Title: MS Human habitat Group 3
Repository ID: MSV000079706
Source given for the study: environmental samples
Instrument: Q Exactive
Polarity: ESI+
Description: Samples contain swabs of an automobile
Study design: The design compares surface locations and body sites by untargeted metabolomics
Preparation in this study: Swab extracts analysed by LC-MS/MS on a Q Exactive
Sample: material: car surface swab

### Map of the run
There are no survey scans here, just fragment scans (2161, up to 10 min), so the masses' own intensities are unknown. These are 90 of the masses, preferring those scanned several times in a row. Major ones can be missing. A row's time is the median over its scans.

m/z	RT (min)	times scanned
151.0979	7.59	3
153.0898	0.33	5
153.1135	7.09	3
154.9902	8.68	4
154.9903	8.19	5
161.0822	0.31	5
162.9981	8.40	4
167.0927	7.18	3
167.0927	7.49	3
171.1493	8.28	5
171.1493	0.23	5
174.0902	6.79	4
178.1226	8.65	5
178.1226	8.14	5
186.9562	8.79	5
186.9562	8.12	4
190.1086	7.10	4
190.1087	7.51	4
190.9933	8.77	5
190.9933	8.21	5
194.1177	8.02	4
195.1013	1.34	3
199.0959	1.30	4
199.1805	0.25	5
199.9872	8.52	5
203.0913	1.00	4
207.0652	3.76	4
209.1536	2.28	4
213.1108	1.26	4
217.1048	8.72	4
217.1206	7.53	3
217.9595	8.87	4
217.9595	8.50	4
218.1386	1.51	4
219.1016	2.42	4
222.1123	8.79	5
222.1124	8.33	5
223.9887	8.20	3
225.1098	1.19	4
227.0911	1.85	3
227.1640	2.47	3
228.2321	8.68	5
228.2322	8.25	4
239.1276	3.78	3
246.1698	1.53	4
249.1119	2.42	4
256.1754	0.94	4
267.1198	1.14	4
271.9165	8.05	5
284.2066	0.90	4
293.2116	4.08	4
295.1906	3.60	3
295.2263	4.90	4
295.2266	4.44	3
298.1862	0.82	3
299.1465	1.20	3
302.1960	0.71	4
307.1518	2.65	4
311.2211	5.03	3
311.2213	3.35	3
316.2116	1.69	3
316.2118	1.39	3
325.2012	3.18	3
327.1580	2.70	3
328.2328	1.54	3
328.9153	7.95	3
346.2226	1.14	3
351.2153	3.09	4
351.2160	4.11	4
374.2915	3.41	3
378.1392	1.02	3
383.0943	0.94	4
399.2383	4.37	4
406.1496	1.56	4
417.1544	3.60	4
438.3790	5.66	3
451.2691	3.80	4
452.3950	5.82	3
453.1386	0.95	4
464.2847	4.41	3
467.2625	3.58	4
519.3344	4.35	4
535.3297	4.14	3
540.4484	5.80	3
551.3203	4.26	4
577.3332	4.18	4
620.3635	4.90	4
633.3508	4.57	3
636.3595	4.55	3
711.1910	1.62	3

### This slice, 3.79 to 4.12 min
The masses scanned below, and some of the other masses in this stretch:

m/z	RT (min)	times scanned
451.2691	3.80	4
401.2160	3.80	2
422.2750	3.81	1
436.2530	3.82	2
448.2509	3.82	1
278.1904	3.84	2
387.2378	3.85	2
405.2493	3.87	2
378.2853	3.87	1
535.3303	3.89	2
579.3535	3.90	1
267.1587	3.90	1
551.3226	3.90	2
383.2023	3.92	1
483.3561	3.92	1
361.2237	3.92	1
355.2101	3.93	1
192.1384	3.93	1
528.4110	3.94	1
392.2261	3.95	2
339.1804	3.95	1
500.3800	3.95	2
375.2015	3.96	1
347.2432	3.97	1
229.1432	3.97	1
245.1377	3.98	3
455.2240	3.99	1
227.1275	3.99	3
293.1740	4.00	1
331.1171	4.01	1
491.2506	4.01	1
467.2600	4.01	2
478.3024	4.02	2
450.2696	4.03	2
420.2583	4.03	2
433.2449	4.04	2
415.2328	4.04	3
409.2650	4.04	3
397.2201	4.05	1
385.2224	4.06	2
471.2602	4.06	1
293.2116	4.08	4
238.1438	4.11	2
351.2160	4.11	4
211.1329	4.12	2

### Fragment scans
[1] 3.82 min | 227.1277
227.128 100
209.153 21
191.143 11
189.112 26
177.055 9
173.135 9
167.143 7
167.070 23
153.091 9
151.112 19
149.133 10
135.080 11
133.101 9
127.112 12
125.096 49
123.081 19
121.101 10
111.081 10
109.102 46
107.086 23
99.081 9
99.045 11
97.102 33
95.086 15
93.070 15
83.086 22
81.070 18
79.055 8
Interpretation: Composition C12H19O4+; not identified further. Possibly formed in the source. (p = 0.99).
Fragment ions:
  m/z 79.055 C6H7+
  m/z 81.070 C6H9+
  m/z 83.086 C6H11+
  m/z 93.070 C7H9+
  m/z 95.086 C7H11+
  m/z 97.102 C7H13+
  m/z 99.045 C5H7O2+
  m/z 99.081 C6H11O+
  m/z 107.086 C8H11+
  m/z 109.102 C8H13+
  m/z 111.081 C7H11O+
  m/z 127.112 C8H15O+
  m/z 133.101 C10H13+ loss of C2H6O4
  m/z 149.133 C11H17+ loss of CH2O4
  m/z 151.112 C10H15O+ loss of C2H4O3
  m/z 153.091 C9H13O2+ loss of C3H6O2
  m/z 167.070 C9H11O3+ loss of C3H8O
  m/z 189.112 C9H17O4+ loss of C3H2
  m/z 227.128 C12H19O4+ precursor

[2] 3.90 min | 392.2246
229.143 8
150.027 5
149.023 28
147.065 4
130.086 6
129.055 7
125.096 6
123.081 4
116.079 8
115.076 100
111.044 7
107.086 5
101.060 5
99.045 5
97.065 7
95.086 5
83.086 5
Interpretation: Candidate ion formulas, none certain: C22H34NO3S+ 0.35. By mass alone: 130.086 C6H12NO2+, 129.055 C6H9O3+, 115.076 C6H11O2+, 111.044 C6H7O2+, 107.086 C8H11+, 101.060 C5H9O2+, 97.065 C6H9O+, 95.086 C7H11+, 83.086 C6H11+.

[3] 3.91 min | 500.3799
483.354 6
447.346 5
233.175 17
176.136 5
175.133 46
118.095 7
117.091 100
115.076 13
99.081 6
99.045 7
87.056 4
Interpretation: Likely PPG (8), CC(O)COC(C)COC(C)COC(C)COC(C)COC(C)COC(C)COC(C)CO (C24H50O9, [M+NH4]+). (p = 0.74). Likely class: Organooxygen compounds.
Structure candidates for C24H50O9 [M+NH4]+, most likely first:
  PPG (8), CC(O)COC(C)COC(C)COC(C)COC(C)COC(C)COC(C)COC(C)CO 74%
  OCCCOCCCOCCCOCCCOCCCOCCCOCCCOCCCO 5%
  CC(O)COC(C)COC(C)COC(C)COCC(C)OCC(C)OCC(C)OCC(C)O 4%
  not listed 17%
Fragment ions:
  m/z 99.045 C5H7O2+
  m/z 99.081 C6H11O+
  m/z 115.076 C6H11O2+
  m/z 117.091 C6H13O2+
  m/z 175.133 C9H19O3+
  m/z 233.175 C12H25O4+
  m/z 483.354 C24H51O9+ loss of NH3

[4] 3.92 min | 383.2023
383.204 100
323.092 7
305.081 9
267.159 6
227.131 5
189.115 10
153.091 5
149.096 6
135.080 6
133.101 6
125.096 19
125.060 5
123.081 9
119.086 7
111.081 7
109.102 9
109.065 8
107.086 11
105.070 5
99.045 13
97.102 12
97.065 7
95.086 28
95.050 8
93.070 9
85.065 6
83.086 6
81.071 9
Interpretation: Candidate ion formulas, none certain: C15H31N2O9+ 0.26. By mass alone: 133.101 C10H13+, 125.060 C7H9O2+, 119.086 C9H11+, 111.081 C7H11O+, 109.102 C8H13+, 109.065 C7H9O+, 107.086 C8H11+, 105.070 C8H9+, 99.045 C5H7O2+, 97.102 C7H13+, 97.065 C6H9O+, 95.086 C7H11+, 95.050 C6H7O+, 93.070 C7H9+, 85.065 C5H9O+, 83.086 C6H11+, 81.071 C6H9+.

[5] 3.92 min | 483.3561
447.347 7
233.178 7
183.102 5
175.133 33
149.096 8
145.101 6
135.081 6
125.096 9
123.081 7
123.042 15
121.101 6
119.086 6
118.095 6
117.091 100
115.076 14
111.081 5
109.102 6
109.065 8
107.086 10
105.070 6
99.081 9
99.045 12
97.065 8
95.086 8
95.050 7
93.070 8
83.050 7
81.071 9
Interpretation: Candidate ion formulas, none certain: C23H52N2O6P+ 0.10. By mass alone: 145.101 C11H13+, 119.086 C9H11+, 117.091 C6H13O2+, 115.076 C6H11O2+, 111.081 C7H11O+, 109.102 C8H13+, 109.065 C7H9O+, 107.086 C8H11+, 105.070 C8H9+, 99.081 C6H11O+, 99.045 C5H7O2+, 97.065 C6H9O+, 95.086 C7H11+, 95.050 C6H7O+, 93.070 C7H9+, 83.050 C5H7O+, 81.071 C6H9+.

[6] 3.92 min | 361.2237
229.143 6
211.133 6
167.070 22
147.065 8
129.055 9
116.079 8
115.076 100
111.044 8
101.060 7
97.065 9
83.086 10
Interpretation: Candidate ion formulas, none certain: C19H29N4O3+ 0.36. By mass alone: 129.055 C6H9O3+, 115.076 C6H11O2+, 111.044 C6H7O2+, 101.060 C5H9O2+, 97.065 C6H9O+, 83.086 C6H11+.

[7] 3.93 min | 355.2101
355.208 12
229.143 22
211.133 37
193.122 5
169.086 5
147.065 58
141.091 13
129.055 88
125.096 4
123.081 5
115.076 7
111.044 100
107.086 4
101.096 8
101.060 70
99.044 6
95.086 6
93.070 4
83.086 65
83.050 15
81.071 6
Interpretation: Best ion formula, uncertain: C19H31O6+. Another ion of the same compound would help confirm this. (p = 0.62).
Fragment ions:
  m/z 81.071 C6H9+
  m/z 83.050 C5H7O+
  m/z 83.086 C6H11+
  m/z 93.070 C7H9+
  m/z 95.086 C7H11+
  m/z 99.044 C5H7O2+
  m/z 101.060 C5H9O2+
  m/z 101.096 C6H13O+
  m/z 107.086 C8H11+
  m/z 111.044 C6H7O2+
  m/z 115.076 C6H11O2+
  m/z 129.055 C6H9O3+
  m/z 141.091 C8H13O2+
  m/z 147.065 C6H11O4+
  m/z 169.086 C9H13O3+
  m/z 193.122 C12H17O2+
  m/z 211.133 C12H19O3+
  m/z 229.143 C12H21O4+
  m/z 355.208 C19H31O6+ precursor

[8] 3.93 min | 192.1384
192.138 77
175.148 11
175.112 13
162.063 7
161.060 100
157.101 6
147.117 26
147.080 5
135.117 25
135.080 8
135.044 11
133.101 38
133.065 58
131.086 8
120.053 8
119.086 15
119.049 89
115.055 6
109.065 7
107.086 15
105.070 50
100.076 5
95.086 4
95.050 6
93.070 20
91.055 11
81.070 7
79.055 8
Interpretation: Composition C12H18NO+; not identified further. (p = 1.00).
Fragment ions:
  m/z 79.055 C6H7+
  m/z 81.070 C6H9+
  m/z 91.055 C7H7+
  m/z 93.070 C7H9+ loss of C5H9NO
  m/z 95.050 C6H7O+ loss of C6H11N
  m/z 95.086 C7H11+ loss of C5H7NO
  m/z 100.076 C5H10NO+ loss of C7H8
  m/z 105.070 C8H9+ loss of C4H9NO
  m/z 107.086 C8H11+ loss of C4H7NO
  m/z 109.065 C7H9O+ loss of C5H9N
  m/z 115.055 C9H7+
  m/z 119.049 C8H7O+ loss of C4H11N
  m/z 119.086 C9H11+ loss of C3H7NO
  m/z 131.086 C10H11+ loss of C2H7NO
  m/z 133.065 C9H9O+ loss of C3H9N
  m/z 133.101 C10H13+ loss of C2H5NO
  m/z 135.117 C10H15+ loss of C2H3NO
  m/z 147.080 C10H11O+ loss of C2H7N
  m/z 147.117 C11H15+ loss of CH3NO
  m/z 157.101 C12H13+ loss of H2O + NH3
  m/z 175.112 C12H15O+ loss of NH3
  m/z 192.138 C12H18NO+ precursor

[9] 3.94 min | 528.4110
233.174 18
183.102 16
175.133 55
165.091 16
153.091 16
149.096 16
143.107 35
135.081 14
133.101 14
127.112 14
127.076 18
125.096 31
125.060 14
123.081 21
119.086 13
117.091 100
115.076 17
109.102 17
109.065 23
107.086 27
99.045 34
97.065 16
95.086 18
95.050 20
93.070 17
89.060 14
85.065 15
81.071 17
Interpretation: Ion C26H58NO9+, likely [M+NH4]+ of C26H54O9; structure open. (p = 0.81). Likely class: Organooxygen compounds. This scan alone may not settle the call.
Structure candidates for C26H54O9 [M+NH4]+, most likely first:
  CCOCC(C)OCC(C)OCC(C)OCC(C)OCC(C)OCC(C)OCC(C)OCC(C)O 19%
  CCOC(C)COC(C)COC(C)COC(C)COC(C)COC(C)COC(C)COC(C)CO 12%
  not listed 69%
Fragment ions:
  m/z 81.071 C6H9+
  m/z 85.065 C5H9O+
  m/z 89.060 C4H9O2+
  m/z 93.070 C7H9+
  m/z 95.050 C6H7O+
  m/z 95.086 C7H11+
  m/z 97.065 C6H9O+
  m/z 99.045 C5H7O2+
  m/z 107.086 C8H11+
  m/z 109.065 C7H9O+
  m/z 109.102 C8H13+
  m/z 115.076 C6H11O2+
  m/z 117.091 C6H13O2+
  m/z 119.086 C9H11+
  m/z 125.060 C7H9O2+
  m/z 127.076 C7H11O2+
  m/z 127.112 C8H15O+
  m/z 133.101 C10H13+
  m/z 143.107 C8H15O2+
  m/z 153.091 C9H13O2+
  m/z 165.091 C10H13O2+
  m/z 175.133 C9H19O3+
  m/z 183.102 C10H15O3+
  m/z 233.174 C12H25O4+

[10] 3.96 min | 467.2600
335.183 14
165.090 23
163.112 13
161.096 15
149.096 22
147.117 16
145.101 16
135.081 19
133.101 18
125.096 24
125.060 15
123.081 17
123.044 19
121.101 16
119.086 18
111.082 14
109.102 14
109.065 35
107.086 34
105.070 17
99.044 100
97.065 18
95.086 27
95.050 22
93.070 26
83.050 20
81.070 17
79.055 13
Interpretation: Candidate ion formulas, none certain: C20H39N2O10+ 0.21. By mass alone: 163.112 C11H15O+, 147.117 C11H15+, 145.101 C11H13+, 133.101 C10H13+, 125.060 C7H9O2+, 123.044 C7H7O2+, 119.086 C9H11+, 109.102 C8H13+, 109.065 C7H9O+, 107.086 C8H11+, 105.070 C8H9+, 99.044 C5H7O2+, 97.065 C6H9O+, 95.086 C7H11+, 95.050 C6H7O+, 93.070 C7H9+, 83.050 C5H7O+, 81.070 C6H9+, 79.055 C6H7+.

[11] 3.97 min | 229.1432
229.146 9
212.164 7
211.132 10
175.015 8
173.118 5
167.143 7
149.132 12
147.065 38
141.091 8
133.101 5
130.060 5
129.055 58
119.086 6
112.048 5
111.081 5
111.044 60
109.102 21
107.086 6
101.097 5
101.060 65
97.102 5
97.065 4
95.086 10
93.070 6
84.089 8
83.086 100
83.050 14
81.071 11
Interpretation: Composition C12H21O4+; not identified further. (p = 1.00).
Fragment ions:
  m/z 81.071 C6H9+
  m/z 83.050 C5H7O+
  m/z 83.086 C6H11+
  m/z 93.070 C7H9+
  m/z 95.086 C7H11+
  m/z 97.065 C6H9O+
  m/z 97.102 C7H13+
  m/z 101.060 C5H9O2+
  m/z 101.097 C6H13O+
  m/z 107.086 C8H11+
  m/z 109.102 C8H13+
  m/z 111.044 C6H7O2+
  m/z 111.081 C7H11O+
  m/z 119.086 C9H11+
  m/z 129.055 C6H9O3+
  m/z 133.101 C10H13+
  m/z 141.091 C8H13O2+ loss of C4H8O2
  m/z 147.065 C6H11O4+ loss of C6H10
  m/z 149.132 C11H17+ loss of CH4O4
  m/z 167.143 C11H19O+ loss of CH2O3
  m/z 173.118 C9H17O3+ loss of C3H4O
  m/z 211.132 C12H19O3+ loss of H2O
  m/z 229.146 C12H21O4+ precursor

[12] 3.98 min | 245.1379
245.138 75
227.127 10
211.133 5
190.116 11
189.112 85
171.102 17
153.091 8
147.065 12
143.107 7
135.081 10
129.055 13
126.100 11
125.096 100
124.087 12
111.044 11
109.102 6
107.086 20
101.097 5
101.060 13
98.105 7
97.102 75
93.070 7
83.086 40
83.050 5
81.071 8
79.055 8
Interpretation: Composition C12H21O5+; not identified further. Possibly formed in the source. (p = 0.99).
Fragment ions:
  m/z 79.055 C6H7+
  m/z 81.071 C6H9+
  m/z 83.050 C5H7O+
  m/z 83.086 C6H11+
  m/z 93.070 C7H9+
  m/z 97.102 C7H13+
  m/z 101.060 C5H9O2+
  m/z 101.097 C6H13O+
  m/z 107.086 C8H11+
  m/z 109.102 C8H13+
  m/z 111.044 C6H7O2+
  m/z 129.055 C6H9O3+
  m/z 143.107 C8H15O2+
  m/z 147.065 C6H11O4+ loss of C6H10O
  m/z 153.091 C9H13O2+ loss of C3H8O3
  m/z 171.102 C9H15O3+ loss of C3H6O2
  m/z 189.112 C9H17O4+ loss of C3H4O
  m/z 227.127 C12H19O4+ loss of H2O
  m/z 245.138 C12H21O5+ precursor

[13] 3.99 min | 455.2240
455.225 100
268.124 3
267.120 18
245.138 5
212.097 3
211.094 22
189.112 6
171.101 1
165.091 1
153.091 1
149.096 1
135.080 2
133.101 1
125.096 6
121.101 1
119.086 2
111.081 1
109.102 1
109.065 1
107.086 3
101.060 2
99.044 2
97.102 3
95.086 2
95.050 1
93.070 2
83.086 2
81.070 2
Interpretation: Best ion formula, uncertain: C21H36NaO9+.
Fragment ions:
  m/z 81.070 C6H9+
  m/z 83.086 C6H11+
  m/z 93.070 C7H9+
  m/z 95.050 C6H7O+
  m/z 95.086 C7H11+
  m/z 97.102 C7H13+
  m/z 99.044 C5H7O2+
  m/z 101.060 C5H9O2+
  m/z 107.086 C8H11+
  m/z 109.065 C7H9O+
  m/z 109.102 C8H13+
  m/z 111.081 C7H11O+
  m/z 119.086 C9H11+
  m/z 133.101 C10H13+
  m/z 153.091 C9H13O2+
  m/z 165.091 C10H13O2+
  m/z 171.101 C9H15O3+
  m/z 189.112 C9H17O4+
  m/z 211.094 C9H16NaO4+
  m/z 245.138 C12H21O5+
  m/z 267.120 C12H20NaO5+
  m/z 455.225 C21H36NaO9+ precursor

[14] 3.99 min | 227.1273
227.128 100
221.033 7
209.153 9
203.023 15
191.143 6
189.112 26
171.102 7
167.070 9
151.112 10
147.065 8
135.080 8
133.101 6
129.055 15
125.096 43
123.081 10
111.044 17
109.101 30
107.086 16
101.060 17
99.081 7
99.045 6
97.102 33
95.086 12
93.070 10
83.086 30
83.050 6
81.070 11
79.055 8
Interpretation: Composition C12H19O4+; not identified further. Possibly formed in the source. (p = 1.00).
Fragment ions:
  m/z 79.055 C6H7+
  m/z 81.070 C6H9+
  m/z 83.050 C5H7O+
  m/z 83.086 C6H11+
  m/z 93.070 C7H9+
  m/z 95.086 C7H11+
  m/z 97.102 C7H13+
  m/z 99.045 C5H7O2+
  m/z 99.081 C6H11O+
  m/z 101.060 C5H9O2+
  m/z 107.086 C8H11+
  m/z 109.101 C8H13+
  m/z 111.044 C6H7O2+
  m/z 129.055 C6H9O3+ loss of C6H10O
  m/z 133.101 C10H13+ loss of C2H6O4
  m/z 147.065 C6H11O4+ loss of C6H8
  m/z 151.112 C10H15O+ loss of C2H4O3
  m/z 167.070 C9H11O3+ loss of C3H8O
  m/z 171.102 C9H15O3+ loss of C3H4O
  m/z 189.112 C9H17O4+ loss of C3H2
  m/z 227.128 C12H19O4+ precursor

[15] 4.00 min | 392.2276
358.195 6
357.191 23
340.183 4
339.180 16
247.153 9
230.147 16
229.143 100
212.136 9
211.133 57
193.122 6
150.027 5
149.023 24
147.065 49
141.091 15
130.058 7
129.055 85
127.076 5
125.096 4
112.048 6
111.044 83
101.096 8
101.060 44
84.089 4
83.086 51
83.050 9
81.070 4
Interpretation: Ion C18H34NO8+, likely [M+NH4]+ of C18H30O8; structure open. (p = 1.00).
Structure candidates for C18H30O8 [M+NH4]+, most likely first:
  6-[6-(5-carboxypentanoyloxy)hexoxy]-6-oxohexanoic acid, O=C(O)CCCCC(=O)OCCCCCCOC(=O)CCCCC(=O)O 16%
  6-[4-(5-carboxypentanoyloxy)hexoxy]-6-oxohexanoic acid, CCC(CCCOC(=O)CCCCC(=O)O)OC(=O)CCCCC(=O)O 4%
  CC(CCCOC(=O)CCCCC(=O)O)COC(=O)CCCCC(=O)O 4%
  6-[5-(5-carboxypentanoyloxy)hexoxy]-6-oxohexanoic acid, CC(CCCCOC(=O)CCCCC(=O)O)OC(=O)CCCCC(=O)O 4%
  CC(CCOC(=O)CCCCC(=O)O)CCOC(=O)CCCCC(=O)O 3%
  not listed 69%
Fragment ions:
  m/z 81.070 C6H9+
  m/z 83.050 C5H7O+
  m/z 83.086 C6H11+
  m/z 101.060 C5H9O2+
  m/z 101.096 C6H13O+
  m/z 111.044 C6H7O2+
  m/z 127.076 C7H11O2+
  m/z 129.055 C6H9O3+
  m/z 141.091 C8H13O2+
  m/z 147.065 C6H11O4+
  m/z 149.023 C8H5O3+
  m/z 193.122 C12H17O2+
  m/z 211.133 C12H19O3+
  m/z 229.143 C12H21O4+
  m/z 339.180 C18H27O6+ loss of 2 H2O + NH3
  m/z 357.191 C18H29O7+ loss of H2O + NH3

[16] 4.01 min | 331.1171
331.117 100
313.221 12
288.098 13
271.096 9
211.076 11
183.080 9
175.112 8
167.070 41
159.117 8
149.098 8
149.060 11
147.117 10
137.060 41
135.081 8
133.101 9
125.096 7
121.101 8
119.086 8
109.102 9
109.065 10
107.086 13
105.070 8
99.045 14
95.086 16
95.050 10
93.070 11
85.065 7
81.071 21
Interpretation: Ion C18H19O6+, likely [M+H]+ of C18H18O6; structure open. (p = 0.79).
Fragment ions:
  m/z 81.071 C6H9+
  m/z 85.065 C5H9O+
  m/z 93.070 C7H9+
  m/z 95.050 C6H7O+
  m/z 95.086 C7H11+
  m/z 99.045 C5H7O2+
  m/z 105.070 C8H9+
  m/z 107.086 C8H11+
  m/z 109.065 C7H9O+
  m/z 109.102 C8H13+
  m/z 119.086 C9H11+
  m/z 133.101 C10H13+
  m/z 137.060 C8H9O2+
  m/z 147.117 C11H15+
  m/z 149.060 C9H9O2+
  m/z 159.117 C12H15+
  m/z 167.070 C9H11O3+
  m/z 175.112 C12H15O+
  m/z 183.080 C13H11O+
  m/z 211.076 C14H11O2+
  m/z 271.096 C16H15O4+ loss of C2H4O2
  m/z 288.098 C16H16O5+•
  m/z 331.117 C18H19O6+ precursor

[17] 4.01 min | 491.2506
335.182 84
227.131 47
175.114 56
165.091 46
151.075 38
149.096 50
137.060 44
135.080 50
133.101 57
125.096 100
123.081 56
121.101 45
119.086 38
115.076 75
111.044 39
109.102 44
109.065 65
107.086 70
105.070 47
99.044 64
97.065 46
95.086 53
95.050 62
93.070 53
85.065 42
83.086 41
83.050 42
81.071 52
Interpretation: Best ion formula, uncertain: C24H35N4O7+. This spectrum alone may not be enough to confirm it. (p = 0.60).
Structure candidates for C24H34N4O7 [M+H]+, most likely first:
  CC(C)C(N)C(=O)NC(CCC(=O)O)C(=O)N1CCCC1C(=O)NC(Cc1ccccc1)C(=O)O (in silico) 11%
  not listed 89%
Fragment ions:
  m/z 81.071 C6H9+
  m/z 83.050 C5H7O+
  m/z 83.086 C6H11+
  m/z 85.065 C5H9O+
  m/z 93.070 C7H9+
  m/z 95.050 C6H7O+
  m/z 95.086 C7H11+
  m/z 97.065 C6H9O+
  m/z 99.044 C5H7O2+
  m/z 105.070 C8H9+
  m/z 107.086 C8H11+
  m/z 109.065 C7H9O+
  m/z 109.102 C8H13+
  m/z 111.044 C6H7O2+
  m/z 115.076 C6H11O2+
  m/z 119.086 C9H11+
  m/z 133.101 C10H13+
  m/z 137.060 C8H9O2+
  m/z 151.075 C9H11O2+
  m/z 165.091 C10H13O2+
  m/z 227.131 C15H17NO+•
  m/z 335.182 C14H27N2O7+

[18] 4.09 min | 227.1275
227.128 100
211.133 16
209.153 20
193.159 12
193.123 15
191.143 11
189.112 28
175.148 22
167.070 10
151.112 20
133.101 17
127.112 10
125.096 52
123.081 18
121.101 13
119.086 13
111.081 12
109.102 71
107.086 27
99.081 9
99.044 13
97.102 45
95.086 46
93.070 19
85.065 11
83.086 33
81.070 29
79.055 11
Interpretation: Composition C12H19O4+; not identified further. Possibly formed in the source. (p = 0.99).
Fragment ions:
  m/z 79.055 C6H7+
  m/z 81.070 C6H9+
  m/z 83.086 C6H11+
  m/z 85.065 C5H9O+
  m/z 93.070 C7H9+
  m/z 95.086 C7H11+
  m/z 97.102 C7H13+
  m/z 99.044 C5H7O2+
  m/z 99.081 C6H11O+
  m/z 107.086 C8H11+
  m/z 109.102 C8H13+
  m/z 111.081 C7H11O+
  m/z 119.086 C9H11+
  m/z 127.112 C8H15O+
  m/z 133.101 C10H13+ loss of C2H6O4
  m/z 151.112 C10H15O+ loss of C2H4O3
  m/z 167.070 C9H11O3+ loss of C3H8O
  m/z 189.112 C9H17O4+ loss of C3H2
  m/z 227.128 C12H19O4+ precursor

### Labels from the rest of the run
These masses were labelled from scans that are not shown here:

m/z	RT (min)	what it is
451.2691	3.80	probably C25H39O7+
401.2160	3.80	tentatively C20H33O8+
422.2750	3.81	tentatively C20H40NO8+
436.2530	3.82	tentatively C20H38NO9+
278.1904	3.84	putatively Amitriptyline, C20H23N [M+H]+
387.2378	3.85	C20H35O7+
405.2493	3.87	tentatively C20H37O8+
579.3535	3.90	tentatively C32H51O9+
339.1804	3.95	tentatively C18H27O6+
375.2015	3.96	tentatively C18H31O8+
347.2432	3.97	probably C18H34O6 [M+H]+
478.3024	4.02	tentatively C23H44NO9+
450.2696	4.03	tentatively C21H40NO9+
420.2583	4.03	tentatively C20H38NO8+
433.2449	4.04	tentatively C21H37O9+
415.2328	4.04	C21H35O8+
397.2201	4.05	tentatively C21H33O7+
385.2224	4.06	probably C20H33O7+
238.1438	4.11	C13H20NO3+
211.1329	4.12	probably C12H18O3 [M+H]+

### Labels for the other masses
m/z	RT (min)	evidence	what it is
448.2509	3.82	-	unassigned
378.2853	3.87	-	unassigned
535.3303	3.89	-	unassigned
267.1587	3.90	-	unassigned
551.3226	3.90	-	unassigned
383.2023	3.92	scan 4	unassigned
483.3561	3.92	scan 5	unassigned
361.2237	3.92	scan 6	unassigned
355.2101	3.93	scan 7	tentatively C19H31O6+
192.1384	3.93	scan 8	C12H18NO+
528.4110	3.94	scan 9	probably C26H54O9 [M+NH4]+
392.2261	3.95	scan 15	probably C18H30O8 [M+NH4]+
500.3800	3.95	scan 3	likely PPG (8), C24H50O9 [M+NH4]+, usually a lab contaminant
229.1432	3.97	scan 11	C12H21O4+
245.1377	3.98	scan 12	C12H21O5+
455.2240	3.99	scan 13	tentatively C21H36NaO9+
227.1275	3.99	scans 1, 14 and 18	C12H19O4+
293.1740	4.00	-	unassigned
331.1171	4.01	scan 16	probably C18H18O6 [M+H]+
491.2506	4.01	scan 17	tentatively C24H35N4O7+
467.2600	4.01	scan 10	unassigned
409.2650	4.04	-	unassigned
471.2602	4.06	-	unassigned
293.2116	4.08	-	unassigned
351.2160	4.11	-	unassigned